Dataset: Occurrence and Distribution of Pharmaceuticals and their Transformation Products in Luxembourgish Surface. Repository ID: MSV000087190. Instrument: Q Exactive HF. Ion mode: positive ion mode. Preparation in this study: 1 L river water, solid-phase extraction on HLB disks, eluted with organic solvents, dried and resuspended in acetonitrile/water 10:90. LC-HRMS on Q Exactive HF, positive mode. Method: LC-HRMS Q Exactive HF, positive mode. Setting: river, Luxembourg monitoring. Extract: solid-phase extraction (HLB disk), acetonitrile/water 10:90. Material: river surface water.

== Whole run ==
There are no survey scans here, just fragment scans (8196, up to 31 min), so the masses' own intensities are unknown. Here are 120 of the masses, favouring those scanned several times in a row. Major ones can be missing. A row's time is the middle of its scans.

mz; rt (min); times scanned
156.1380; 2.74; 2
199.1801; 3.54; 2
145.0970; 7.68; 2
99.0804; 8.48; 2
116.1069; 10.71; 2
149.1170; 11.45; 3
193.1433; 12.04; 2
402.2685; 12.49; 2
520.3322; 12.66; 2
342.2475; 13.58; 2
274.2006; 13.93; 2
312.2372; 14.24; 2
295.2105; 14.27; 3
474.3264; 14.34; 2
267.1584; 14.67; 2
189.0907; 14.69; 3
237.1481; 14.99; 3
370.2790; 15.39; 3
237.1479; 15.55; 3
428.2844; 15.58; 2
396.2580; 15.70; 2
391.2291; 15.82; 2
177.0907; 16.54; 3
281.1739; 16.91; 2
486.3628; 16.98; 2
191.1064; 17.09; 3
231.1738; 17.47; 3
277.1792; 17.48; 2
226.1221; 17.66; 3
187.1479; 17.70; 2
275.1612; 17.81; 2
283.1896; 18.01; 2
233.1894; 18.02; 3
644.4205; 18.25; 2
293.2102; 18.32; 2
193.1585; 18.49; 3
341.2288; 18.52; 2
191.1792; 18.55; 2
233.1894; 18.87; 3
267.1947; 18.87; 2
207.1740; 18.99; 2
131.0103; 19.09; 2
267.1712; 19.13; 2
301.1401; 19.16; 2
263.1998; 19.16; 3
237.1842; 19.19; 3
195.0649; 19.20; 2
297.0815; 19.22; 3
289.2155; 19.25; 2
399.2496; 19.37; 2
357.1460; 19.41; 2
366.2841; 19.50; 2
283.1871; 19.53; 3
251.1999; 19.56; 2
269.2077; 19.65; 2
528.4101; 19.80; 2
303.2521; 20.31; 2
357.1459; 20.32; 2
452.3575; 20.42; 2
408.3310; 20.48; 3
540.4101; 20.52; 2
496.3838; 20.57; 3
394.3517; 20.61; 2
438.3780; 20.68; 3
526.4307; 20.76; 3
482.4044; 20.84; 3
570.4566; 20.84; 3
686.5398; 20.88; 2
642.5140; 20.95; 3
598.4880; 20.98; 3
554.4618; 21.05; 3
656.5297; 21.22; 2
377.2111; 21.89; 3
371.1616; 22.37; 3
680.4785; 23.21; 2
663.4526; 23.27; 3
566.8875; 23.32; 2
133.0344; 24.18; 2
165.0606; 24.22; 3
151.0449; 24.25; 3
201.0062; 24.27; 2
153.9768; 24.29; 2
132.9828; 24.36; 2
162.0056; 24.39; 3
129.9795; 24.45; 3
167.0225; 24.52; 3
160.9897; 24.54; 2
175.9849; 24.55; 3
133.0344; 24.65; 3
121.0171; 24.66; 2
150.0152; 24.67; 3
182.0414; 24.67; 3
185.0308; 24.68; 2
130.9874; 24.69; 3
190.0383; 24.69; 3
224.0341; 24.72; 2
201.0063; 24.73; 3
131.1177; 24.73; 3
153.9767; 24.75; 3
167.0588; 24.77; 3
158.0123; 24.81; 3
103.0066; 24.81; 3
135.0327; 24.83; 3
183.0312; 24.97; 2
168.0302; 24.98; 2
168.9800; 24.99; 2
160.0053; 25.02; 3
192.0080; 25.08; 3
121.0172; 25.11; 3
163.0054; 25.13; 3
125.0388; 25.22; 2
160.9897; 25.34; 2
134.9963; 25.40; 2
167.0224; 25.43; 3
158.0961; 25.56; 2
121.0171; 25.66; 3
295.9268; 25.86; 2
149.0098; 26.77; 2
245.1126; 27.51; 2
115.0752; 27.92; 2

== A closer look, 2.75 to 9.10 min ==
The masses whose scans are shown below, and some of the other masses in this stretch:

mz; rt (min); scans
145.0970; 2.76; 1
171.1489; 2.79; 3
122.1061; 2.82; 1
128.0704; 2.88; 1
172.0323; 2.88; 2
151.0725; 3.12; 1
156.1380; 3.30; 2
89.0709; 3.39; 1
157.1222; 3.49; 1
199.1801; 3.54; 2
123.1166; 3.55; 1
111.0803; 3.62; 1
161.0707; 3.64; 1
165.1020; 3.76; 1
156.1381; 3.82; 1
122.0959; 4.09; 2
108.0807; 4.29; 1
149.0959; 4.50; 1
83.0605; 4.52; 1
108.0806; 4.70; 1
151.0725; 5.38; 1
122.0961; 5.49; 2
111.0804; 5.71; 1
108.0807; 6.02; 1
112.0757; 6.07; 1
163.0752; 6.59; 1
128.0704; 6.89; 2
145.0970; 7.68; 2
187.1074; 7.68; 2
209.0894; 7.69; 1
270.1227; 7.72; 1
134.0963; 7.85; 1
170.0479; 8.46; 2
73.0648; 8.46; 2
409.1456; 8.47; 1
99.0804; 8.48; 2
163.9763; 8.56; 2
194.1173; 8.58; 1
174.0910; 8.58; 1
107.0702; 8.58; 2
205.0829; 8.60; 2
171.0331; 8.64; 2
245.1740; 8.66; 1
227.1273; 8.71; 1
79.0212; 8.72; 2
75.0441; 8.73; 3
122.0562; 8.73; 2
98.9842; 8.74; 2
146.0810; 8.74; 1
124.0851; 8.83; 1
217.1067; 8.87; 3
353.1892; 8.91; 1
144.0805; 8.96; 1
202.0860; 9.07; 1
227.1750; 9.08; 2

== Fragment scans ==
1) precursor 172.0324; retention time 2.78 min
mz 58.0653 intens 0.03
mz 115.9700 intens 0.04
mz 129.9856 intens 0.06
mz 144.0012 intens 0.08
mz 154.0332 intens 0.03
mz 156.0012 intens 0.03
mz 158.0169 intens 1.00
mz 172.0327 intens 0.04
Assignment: Reads as metal adduct ion. (p = 0.56)

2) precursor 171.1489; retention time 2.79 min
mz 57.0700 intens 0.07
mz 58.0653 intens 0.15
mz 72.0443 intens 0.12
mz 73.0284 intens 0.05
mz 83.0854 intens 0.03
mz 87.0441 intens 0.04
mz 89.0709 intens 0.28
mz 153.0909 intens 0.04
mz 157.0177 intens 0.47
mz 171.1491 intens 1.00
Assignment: Best ion formula, uncertain: C9H19N2O+. (p = 0.81).
Assigned peaks: 57.0700 C4H9+; 58.0653 C3H8N+; 72.0443 C3H6NO+ loss of C6H13N; 83.0854 C6H11+ loss of C3H8N2O; 89.0709 C3H9N2O+ loss of C6H10; 171.1491 C9H19N2O+ (precursor)

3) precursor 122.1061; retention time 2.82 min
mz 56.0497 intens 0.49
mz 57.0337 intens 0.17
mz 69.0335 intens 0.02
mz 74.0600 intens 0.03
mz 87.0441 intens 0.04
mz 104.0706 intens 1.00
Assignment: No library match. Formula: undetermined.

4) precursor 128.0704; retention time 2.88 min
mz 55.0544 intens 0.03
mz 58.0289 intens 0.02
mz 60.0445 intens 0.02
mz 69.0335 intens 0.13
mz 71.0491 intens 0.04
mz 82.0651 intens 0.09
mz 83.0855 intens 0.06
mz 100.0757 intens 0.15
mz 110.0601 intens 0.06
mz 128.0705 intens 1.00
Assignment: Ion C6H10NO2+, likely [M+H]+ of C6H9NO2; structure open. (p = 0.86).
Assigned peaks: 55.0544 C4H7+ loss of C2H3NO2; 58.0289 C2H4NO+ loss of C4H6O; 60.0445 C2H6NO+ loss of C4H4O; 69.0335 C4H5O+ loss of C2H5NO; 71.0491 C4H7O+ loss of C2H3NO; 82.0651 C5H8N+ loss of CH2O2; 100.0757 C5H10NO+ loss of CO; 110.0601 C6H8NO+ loss of H2O; 128.0705 C6H10NO2+ (precursor)

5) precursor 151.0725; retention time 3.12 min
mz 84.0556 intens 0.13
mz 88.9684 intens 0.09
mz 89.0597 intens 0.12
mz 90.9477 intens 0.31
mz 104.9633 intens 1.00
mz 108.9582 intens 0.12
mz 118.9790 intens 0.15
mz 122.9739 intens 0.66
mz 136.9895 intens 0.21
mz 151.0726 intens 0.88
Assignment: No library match. Formula: undetermined. Fragments with one fitting formula: 89.0597 C4H9O2+.

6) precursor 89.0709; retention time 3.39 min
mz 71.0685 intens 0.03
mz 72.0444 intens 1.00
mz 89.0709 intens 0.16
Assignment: Ion formula C3H9N2O+; adduct and structure open. May be an in-source fragment. (p = 1.00).
Assigned peaks: 72.0444 C3H6NO+ loss of NH3; 89.0709 C3H9N2O+ (precursor)

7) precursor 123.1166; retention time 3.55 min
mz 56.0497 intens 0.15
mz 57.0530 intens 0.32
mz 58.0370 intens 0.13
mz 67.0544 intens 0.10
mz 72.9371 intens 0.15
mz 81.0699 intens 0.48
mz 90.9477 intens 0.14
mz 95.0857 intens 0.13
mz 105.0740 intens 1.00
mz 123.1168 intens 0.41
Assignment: Ion formula C9H15+; adduct and structure open.

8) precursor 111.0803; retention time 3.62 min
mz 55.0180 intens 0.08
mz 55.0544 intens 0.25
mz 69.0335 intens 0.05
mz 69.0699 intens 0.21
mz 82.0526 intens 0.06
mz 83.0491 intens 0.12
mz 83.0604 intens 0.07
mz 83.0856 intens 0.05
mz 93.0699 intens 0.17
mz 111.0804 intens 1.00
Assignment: Ion formula C7H11O+; adduct and structure open. (p = 1.00).
Assigned peaks: 55.0180 C3H3O+ loss of C4H8; 55.0544 C4H7+ loss of C3H4O; 69.0335 C4H5O+ loss of C3H6; 69.0699 C5H9+ loss of C2H2O; 83.0491 C5H7O+ loss of C2H4; 83.0856 C6H11+ loss of CO; 93.0699 C7H9+ loss of H2O; 111.0804 C7H11O+ (precursor)

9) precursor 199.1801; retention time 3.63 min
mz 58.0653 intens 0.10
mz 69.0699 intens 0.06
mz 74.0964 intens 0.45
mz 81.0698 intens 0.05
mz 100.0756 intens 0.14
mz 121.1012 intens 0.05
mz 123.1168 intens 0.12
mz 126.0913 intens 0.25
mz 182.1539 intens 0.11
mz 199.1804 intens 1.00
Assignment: Ion C11H23N2O+, likely [M+H]+ of C11H22N2O; structure open. (p = 0.79).
Assigned peaks: 58.0653 C3H8N+; 69.0699 C5H9+; 74.0964 C4H12N+; 81.0698 C6H9+; 100.0756 C5H10NO+ loss of C6H13N; 121.1012 C9H13+; 123.1168 C9H15+ loss of C2H8N2O; 126.0913 C7H12NO+ loss of C4H11N; 182.1539 C11H20NO+ loss of NH3; 199.1804 C11H23N2O+ (precursor)

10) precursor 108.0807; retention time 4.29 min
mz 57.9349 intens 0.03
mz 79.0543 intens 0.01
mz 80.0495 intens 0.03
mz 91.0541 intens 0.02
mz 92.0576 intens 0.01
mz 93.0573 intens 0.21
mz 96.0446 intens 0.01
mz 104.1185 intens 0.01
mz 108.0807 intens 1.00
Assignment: Ion C7H10N+, likely [M+H]+ of C7H9N; structure open. (p = 1.00).
Chance of each structure for C7H9N [M+H]+: o-Toluidine, Cc1ccccc1N, p=0.25; 4-Methylaniline, Cc1ccc(N)cc1, p=0.06; not listed, p=0.69
Assigned peaks: 80.0495 C5H6N+ loss of C2H4; 91.0541 C7H7+ loss of NH3; 93.0573 C6H7N+•; 108.0807 C7H10N+ (precursor)

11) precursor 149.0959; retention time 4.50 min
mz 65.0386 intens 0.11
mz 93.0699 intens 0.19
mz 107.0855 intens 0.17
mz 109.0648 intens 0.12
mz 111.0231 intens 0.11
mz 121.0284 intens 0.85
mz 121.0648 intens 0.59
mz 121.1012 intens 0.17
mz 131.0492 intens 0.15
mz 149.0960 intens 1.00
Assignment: Ion formula C10H13O+; adduct and structure open. (p = 1.00).
Assigned peaks: 65.0386 C5H5+ loss of C5H8O; 93.0699 C7H9+ loss of C3H4O; 107.0855 C8H11+ loss of C2H2O; 109.0648 C7H9O+ loss of C3H4; 121.0648 C8H9O+ loss of C2H4; 121.1012 C9H13+ loss of CO; 149.0960 C10H13O+ (precursor)

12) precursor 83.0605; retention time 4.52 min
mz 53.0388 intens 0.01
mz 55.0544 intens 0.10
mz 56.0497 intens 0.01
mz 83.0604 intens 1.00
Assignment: Ion C4H7N2+, likely [M+H]+ of C4H6N2; structure open.

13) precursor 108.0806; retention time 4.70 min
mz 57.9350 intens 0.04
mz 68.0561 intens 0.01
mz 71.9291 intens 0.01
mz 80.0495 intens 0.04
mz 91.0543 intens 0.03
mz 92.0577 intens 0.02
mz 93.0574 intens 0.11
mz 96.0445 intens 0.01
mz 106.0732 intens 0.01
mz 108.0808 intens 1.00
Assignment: Ion C7H10N+, likely [M+H]+ of C7H9N; structure open. (p = 0.99).
Chance of each structure for C7H9N [M+H]+: o-Toluidine, Cc1ccccc1N, p=0.24; 4-Methylaniline, Cc1ccc(N)cc1, p=0.06; not listed, p=0.70
Assigned peaks: 80.0495 C5H6N+ loss of C2H4; 91.0543 C7H7+ loss of NH3; 93.0574 C6H7N+•; 108.0808 C7H10N+ (precursor)

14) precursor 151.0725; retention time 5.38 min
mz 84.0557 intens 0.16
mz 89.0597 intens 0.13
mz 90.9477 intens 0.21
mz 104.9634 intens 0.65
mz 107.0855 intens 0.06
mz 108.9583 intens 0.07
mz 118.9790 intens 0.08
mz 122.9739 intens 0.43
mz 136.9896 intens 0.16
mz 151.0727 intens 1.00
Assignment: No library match. Formula: undetermined. Fragments with one fitting formula: 89.0597 C4H9O2+. Possible markers: 89.0597 (polyethylene glycol unit).

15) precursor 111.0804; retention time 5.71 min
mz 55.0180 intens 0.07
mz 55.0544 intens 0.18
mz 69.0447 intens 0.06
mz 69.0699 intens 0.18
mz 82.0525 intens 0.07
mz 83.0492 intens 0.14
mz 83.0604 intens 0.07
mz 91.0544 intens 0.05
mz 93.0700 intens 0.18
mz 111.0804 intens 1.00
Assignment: Ion formula C7H11O+; adduct and structure open. (p = 1.00).
Assigned peaks: 55.0180 C3H3O+ loss of C4H8; 55.0544 C4H7+ loss of C3H4O; 69.0699 C5H9+ loss of C2H2O; 83.0492 C5H7O+ loss of C2H4; 93.0700 C7H9+ loss of H2O; 111.0804 C7H11O+ (precursor)

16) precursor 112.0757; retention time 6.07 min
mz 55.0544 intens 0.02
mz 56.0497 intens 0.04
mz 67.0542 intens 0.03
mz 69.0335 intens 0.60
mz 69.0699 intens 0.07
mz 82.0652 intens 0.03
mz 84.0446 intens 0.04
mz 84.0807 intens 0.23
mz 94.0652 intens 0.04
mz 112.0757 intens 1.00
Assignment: Ion formula C6H10NO+; adduct and structure open. (p = 1.00). Class: Pyrrolidines.
Assigned peaks: 56.0497 C3H6N+ loss of C3H4O; 67.0542 C5H7+ loss of CH3NO; 69.0335 C4H5O+ loss of C2H5N; 69.0699 C5H9+ loss of HNCO; 82.0652 C5H8N+ loss of CH2O; 84.0446 C4H6NO+ loss of C2H4; 84.0807 C5H10N+ loss of CO; 94.0652 C6H8N+ loss of H2O; 112.0757 C6H10NO+ (precursor)

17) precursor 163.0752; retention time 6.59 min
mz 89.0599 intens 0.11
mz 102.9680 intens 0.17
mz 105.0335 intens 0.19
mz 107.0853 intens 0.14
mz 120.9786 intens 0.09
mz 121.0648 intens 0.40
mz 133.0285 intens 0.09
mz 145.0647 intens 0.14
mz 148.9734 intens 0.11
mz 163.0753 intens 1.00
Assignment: Ion C10H11O2+, likely [M+H]+ of C10H10O2; structure open. (p = 0.83).
Chance of each structure for C10H10O2 [M+H]+: p-hydroxyphenylbut-3-ene-2-one, CC(=O)C=Cc1ccc(O)cc1, p=0.07; 2-methoxycinnamaldehyde, COc1ccccc1C=CC=O, p=0.05; 3,6-dimethyl-3a,6a-dihydropentalene-1,4-dione, CC1=CC(=O)C2C(C)=CC(=O)C12, p=0.05; not listed, p=0.83
Assigned peaks: 105.0335 C7H5O+ loss of C3H6O; 107.0853 C8H11+ loss of C2O2; 121.0648 C8H9O+ loss of C2H2O; 133.0285 C8H5O2+ loss of C2H6; 145.0647 C10H9O+ loss of H2O; 163.0753 C10H11O2+ (precursor)

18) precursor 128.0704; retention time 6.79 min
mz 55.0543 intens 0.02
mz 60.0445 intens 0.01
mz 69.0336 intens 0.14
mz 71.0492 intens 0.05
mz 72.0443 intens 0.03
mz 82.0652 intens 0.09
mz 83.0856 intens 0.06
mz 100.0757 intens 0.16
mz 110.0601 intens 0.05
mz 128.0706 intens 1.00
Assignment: Ion formula C6H10NO2+; adduct and structure open. (p = 1.00).
Assigned peaks: 55.0543 C4H7+ loss of C2H3NO2; 60.0445 C2H6NO+ loss of C4H4O; 69.0336 C4H5O+ loss of C2H5NO; 71.0492 C4H7O+ loss of C2H3NO; 72.0443 C3H6NO+ loss of C3H4O; 82.0652 C5H8N+ loss of CH2O2; 100.0757 C5H10NO+ loss of CO; 110.0601 C6H8NO+ loss of H2O; 128.0706 C6H10NO2+ (precursor)

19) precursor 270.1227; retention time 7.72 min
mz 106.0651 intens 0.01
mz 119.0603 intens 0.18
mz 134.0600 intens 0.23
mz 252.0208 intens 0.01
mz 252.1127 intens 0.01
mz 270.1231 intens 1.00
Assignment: Ion C15H16N3O2+, likely [M+H]+ of C15H15N3O2; structure open. (p = 0.96).
Assigned peaks: 119.0603 C7H7N2+; 134.0600 C8H8NO+; 252.1127 C15H14N3O+ loss of H2O; 270.1231 C15H16N3O2+ (precursor)

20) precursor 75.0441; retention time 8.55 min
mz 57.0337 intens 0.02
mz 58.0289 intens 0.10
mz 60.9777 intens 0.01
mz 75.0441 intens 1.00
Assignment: Ion C3H7O2+, likely [M+H]+ of C3H6O2; structure open.

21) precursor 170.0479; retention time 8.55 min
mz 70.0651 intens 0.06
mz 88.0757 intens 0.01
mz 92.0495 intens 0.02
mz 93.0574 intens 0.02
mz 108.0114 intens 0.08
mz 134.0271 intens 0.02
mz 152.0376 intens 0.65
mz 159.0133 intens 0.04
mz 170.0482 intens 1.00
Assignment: Tentatively 2-(2-hydroxyethylamino)ethanesulfonic acid, O=S(=O)(O)CCNCCO (C4H11NO4S, [M+H]+). (p = 0.58). Class: Organic sulfonic acids and derivatives.
Chance of each structure for C4H11NO4S [M+H]+: 2-(2-hydroxyethylamino)ethanesulfonic acid, O=S(=O)(O)CCNCCO, p=0.58; not listed, p=0.42
Assigned peaks: 70.0651 C4H8N+; 108.0114 C2H6NO2S+ loss of C2H6O2; 152.0376 C4H10NO3S+ loss of H2O; 170.0482 C4H12NO4S+ (precursor)

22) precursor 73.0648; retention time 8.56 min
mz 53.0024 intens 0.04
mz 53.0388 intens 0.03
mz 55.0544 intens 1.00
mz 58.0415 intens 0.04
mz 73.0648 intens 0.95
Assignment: Best ion formula, uncertain: C4H9O+. (p = 0.83).
Chance of each structure for C4H8O [M+H]+: 2-methylpropanal, CC(C)C=O, p=0.18; Butanone, CCC(C)=O, p=0.14; Butanal, CCCC=O, p=0.06; not listed, p=0.62
Assigned peaks: 55.0544 C4H7+ loss of H2O; 73.0648 C4H9O+ (precursor)

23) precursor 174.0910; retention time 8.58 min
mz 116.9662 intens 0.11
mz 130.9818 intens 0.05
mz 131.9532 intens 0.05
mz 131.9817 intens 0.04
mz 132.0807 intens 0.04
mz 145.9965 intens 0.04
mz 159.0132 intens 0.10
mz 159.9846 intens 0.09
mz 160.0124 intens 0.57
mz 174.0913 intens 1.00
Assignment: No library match. Formula: undetermined. Fragments with one fitting formula: 132.0807 C9H10N+.

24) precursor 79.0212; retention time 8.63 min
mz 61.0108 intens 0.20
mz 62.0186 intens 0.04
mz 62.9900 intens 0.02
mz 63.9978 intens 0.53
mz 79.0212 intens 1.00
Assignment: Best structure, with high confidence: Dimethyl sulfoxide, C[S+](C)[O-] (C2H6OS, [M+H]+). (p = 0.90).
Chance of each structure for C2H6OS [M+H]+: Dimethyl sulfoxide, C[S+](C)[O-], p=0.90; not listed, p=0.10
Assigned peaks: 61.0108 C2H5S+ loss of H2O; 79.0212 C2H7OS+ (precursor)

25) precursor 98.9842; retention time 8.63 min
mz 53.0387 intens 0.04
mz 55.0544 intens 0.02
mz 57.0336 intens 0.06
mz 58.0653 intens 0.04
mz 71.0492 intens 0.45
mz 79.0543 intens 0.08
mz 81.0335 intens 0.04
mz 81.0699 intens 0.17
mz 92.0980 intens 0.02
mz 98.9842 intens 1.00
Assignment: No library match. Formula: undetermined.

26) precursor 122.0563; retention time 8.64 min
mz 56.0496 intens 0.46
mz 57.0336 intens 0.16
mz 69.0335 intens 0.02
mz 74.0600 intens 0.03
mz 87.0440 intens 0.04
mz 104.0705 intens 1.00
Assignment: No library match. Formula: undetermined. Fragments with one fitting formula: 57.0336 C3H5O+, 56.0496 C3H6N+.

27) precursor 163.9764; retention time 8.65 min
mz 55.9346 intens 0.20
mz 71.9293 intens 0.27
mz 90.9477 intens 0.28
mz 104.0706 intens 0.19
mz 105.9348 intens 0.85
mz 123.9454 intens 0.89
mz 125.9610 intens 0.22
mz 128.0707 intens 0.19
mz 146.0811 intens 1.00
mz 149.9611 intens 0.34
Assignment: Reads as inorganic or metal-containing ion. (p = 0.80)

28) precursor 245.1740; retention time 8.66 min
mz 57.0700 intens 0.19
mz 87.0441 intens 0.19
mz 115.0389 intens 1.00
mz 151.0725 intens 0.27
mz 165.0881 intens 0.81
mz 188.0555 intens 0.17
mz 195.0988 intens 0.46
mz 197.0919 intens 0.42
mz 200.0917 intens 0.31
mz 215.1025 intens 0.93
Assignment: Best ion formula, uncertain: C13H25O4+. A better scan would help confirm this. Much of the strong signal is not assigned to this ion.

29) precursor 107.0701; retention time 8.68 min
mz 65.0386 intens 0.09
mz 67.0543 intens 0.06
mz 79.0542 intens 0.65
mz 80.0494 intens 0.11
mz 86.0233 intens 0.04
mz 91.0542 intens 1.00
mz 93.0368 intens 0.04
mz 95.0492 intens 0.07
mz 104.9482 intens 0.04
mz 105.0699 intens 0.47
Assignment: Best ion formula, uncertain: C4H11O3+. The call may need more than this one scan.

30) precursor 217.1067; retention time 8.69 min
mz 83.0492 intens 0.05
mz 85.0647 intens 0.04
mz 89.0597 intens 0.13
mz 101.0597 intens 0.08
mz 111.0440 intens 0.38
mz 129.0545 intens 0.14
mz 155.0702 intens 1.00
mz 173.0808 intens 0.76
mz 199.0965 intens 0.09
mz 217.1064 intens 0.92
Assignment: [M+H]+ of C10H16O5; a weak lead is Lactone G (AA-DEG), O=C1CCCCC(=O)OCCOCCO1 or something close to it. (p = 0.62).
Chance of each structure for C10H16O5 [M+H]+: Lactone G (AA-DEG), O=C1CCCCC(=O)OCCOCCO1, p=0.47; not listed, p=0.53
Assigned peaks: 83.0492 C5H7O+; 85.0647 C5H9O+; 89.0597 C4H9O2+; 101.0597 C5H9O2+; 111.0440 C6H7O2+; 129.0545 C6H9O3+ loss of C4H8O2; 155.0702 C8H11O3+ loss of C2H6O2; 173.0808 C8H13O4+ loss of C2H4O; 199.0965 C10H15O4+ loss of H2O; 217.1064 C10H17O5+ (precursor)

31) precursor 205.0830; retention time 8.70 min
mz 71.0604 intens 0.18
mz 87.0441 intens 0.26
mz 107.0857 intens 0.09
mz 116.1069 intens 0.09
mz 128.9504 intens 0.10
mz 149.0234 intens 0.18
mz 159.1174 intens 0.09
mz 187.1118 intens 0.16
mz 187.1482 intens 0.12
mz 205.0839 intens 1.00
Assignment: Ion formula C10H14NaO3+; adduct and structure open. This ion alone may not settle the call.

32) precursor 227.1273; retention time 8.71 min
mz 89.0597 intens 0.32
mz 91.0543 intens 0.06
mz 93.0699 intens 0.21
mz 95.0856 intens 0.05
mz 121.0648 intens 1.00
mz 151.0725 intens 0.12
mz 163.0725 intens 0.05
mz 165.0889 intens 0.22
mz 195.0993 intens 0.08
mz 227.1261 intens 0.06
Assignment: Ion C12H19O4+, likely [M+H]+ of C12H18O4; structure open. (p = 0.80).
Chance of each structure for C12H18O4 [M+H]+: 2-[2-(2-phenoxyethoxy)ethoxy]ethanol, OCCOCCOCCOc1ccccc1, p=0.42; not listed, p=0.58
Assigned peaks: 89.0597 C4H9O2+; 91.0543 C7H7+; 93.0699 C7H9+; 95.0856 C7H11+; 121.0648 C8H9O+; 227.1261 C12H19O4+ (precursor)

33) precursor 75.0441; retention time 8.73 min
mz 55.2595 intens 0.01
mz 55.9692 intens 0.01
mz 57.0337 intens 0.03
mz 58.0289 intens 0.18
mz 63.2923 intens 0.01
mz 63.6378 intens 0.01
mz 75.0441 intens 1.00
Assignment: Ion C3H7O2+, likely [M+H]+ of C3H6O2; structure open.

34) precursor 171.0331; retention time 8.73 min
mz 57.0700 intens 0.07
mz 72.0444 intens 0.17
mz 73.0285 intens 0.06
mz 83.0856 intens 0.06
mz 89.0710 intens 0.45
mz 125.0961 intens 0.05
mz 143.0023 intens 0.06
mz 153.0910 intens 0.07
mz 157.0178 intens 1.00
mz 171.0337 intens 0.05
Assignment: Likely calcium adduct ion: CaC7H10NNa+. (p = 0.72)

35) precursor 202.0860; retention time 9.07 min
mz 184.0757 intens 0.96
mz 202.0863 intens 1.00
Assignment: Level 4: C12H11NO2 | [M+H]+.
Assigned peaks: 184.0757 C12H10NO+ loss of H2O; 202.0863 C12H12NO2+ (precursor)

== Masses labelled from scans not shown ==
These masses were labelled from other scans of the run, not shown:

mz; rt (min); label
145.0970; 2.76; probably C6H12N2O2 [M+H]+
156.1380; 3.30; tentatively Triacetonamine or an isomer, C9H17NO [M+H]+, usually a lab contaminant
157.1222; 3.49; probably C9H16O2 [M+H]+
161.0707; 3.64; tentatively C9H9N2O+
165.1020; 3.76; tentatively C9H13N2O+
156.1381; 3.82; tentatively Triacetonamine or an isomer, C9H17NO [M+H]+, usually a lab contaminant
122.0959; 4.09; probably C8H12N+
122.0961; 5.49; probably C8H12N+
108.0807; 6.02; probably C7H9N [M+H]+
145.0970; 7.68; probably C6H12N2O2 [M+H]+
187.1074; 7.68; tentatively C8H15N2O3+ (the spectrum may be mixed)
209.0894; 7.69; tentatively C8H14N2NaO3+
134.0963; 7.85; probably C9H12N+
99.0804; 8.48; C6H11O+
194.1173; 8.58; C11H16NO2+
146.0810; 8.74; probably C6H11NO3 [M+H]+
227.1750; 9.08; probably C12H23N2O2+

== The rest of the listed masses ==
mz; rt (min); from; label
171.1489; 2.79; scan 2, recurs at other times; tentatively C9H19N2O+ (perhaps background, or a peak's tail)
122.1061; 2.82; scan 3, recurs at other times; unassigned (perhaps background, or a peak's tail)
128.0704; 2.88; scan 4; probably C6H9NO2 [M+H]+
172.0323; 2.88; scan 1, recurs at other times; probably a metal adduct ion (perhaps background, or a peak's tail)
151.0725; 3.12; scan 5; unassigned
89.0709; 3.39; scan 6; C3H9N2O+
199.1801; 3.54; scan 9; probably C11H22N2O [M+H]+
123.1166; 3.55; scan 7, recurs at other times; probably C9H15+ (perhaps background, or a peak's tail)
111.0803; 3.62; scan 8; C7H11O+
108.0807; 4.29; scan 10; probably C7H9N [M+H]+
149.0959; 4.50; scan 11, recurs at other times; C10H13O+ (perhaps background, or a peak's tail)
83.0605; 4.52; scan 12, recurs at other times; probably C4H6N2 [M+H]+ (perhaps background, or a peak's tail)
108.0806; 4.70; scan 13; probably C7H9N [M+H]+
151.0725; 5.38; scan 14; unassigned
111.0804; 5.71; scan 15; C7H11O+
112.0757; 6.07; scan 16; C6H10NO+
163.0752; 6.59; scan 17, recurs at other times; probably C10H10O2 [M+H]+ (perhaps background, or a peak's tail)
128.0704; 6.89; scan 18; C6H10NO2+
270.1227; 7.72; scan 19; probably C15H15N3O2 [M+H]+
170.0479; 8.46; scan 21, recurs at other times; tentatively 2-(2-hydroxyethylamino)ethanesulfonic acid, C4H11NO4S [M+H]+ (perhaps background, or a peak's tail)
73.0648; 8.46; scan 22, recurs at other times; tentatively C4H9O+ (perhaps background, or a peak's tail)
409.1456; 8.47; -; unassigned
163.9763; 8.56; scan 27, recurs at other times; probably an inorganic or metal-containing ion (perhaps background, or a peak's tail)
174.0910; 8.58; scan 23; unassigned
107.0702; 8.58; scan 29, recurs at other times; tentatively C4H11O3+ (perhaps background, or a peak's tail)
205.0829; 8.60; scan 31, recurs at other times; probably C10H14NaO3+ (perhaps background, or a peak's tail)
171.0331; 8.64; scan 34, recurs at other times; probably a calcium adduct ion (perhaps background, or a peak's tail)
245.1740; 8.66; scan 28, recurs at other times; tentatively C13H25O4+ (the spectrum may be mixed) (perhaps background, or a peak's tail)
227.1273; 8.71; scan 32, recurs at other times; probably C12H18O4 [M+H]+ (perhaps background, or a peak's tail)
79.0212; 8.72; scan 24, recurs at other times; Dimethyl sulfoxide, C2H6OS [M+H]+, usually a lab contaminant (perhaps background, or a peak's tail)
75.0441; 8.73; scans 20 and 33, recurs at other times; probably C3H6O2 [M+H]+ (perhaps background, or a peak's tail)
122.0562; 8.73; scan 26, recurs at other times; unassigned (perhaps background, or a peak's tail)
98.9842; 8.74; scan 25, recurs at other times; unassigned (perhaps background, or a peak's tail)
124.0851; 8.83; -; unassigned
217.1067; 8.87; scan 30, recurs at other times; tentatively Lactone G (AA-DEG) or an isomer, C10H16O5 [M+H]+, usually a lab contaminant (perhaps background, or a peak's tail)
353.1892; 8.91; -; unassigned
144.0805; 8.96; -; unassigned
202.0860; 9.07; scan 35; probably C12H11NO2 [M+H]+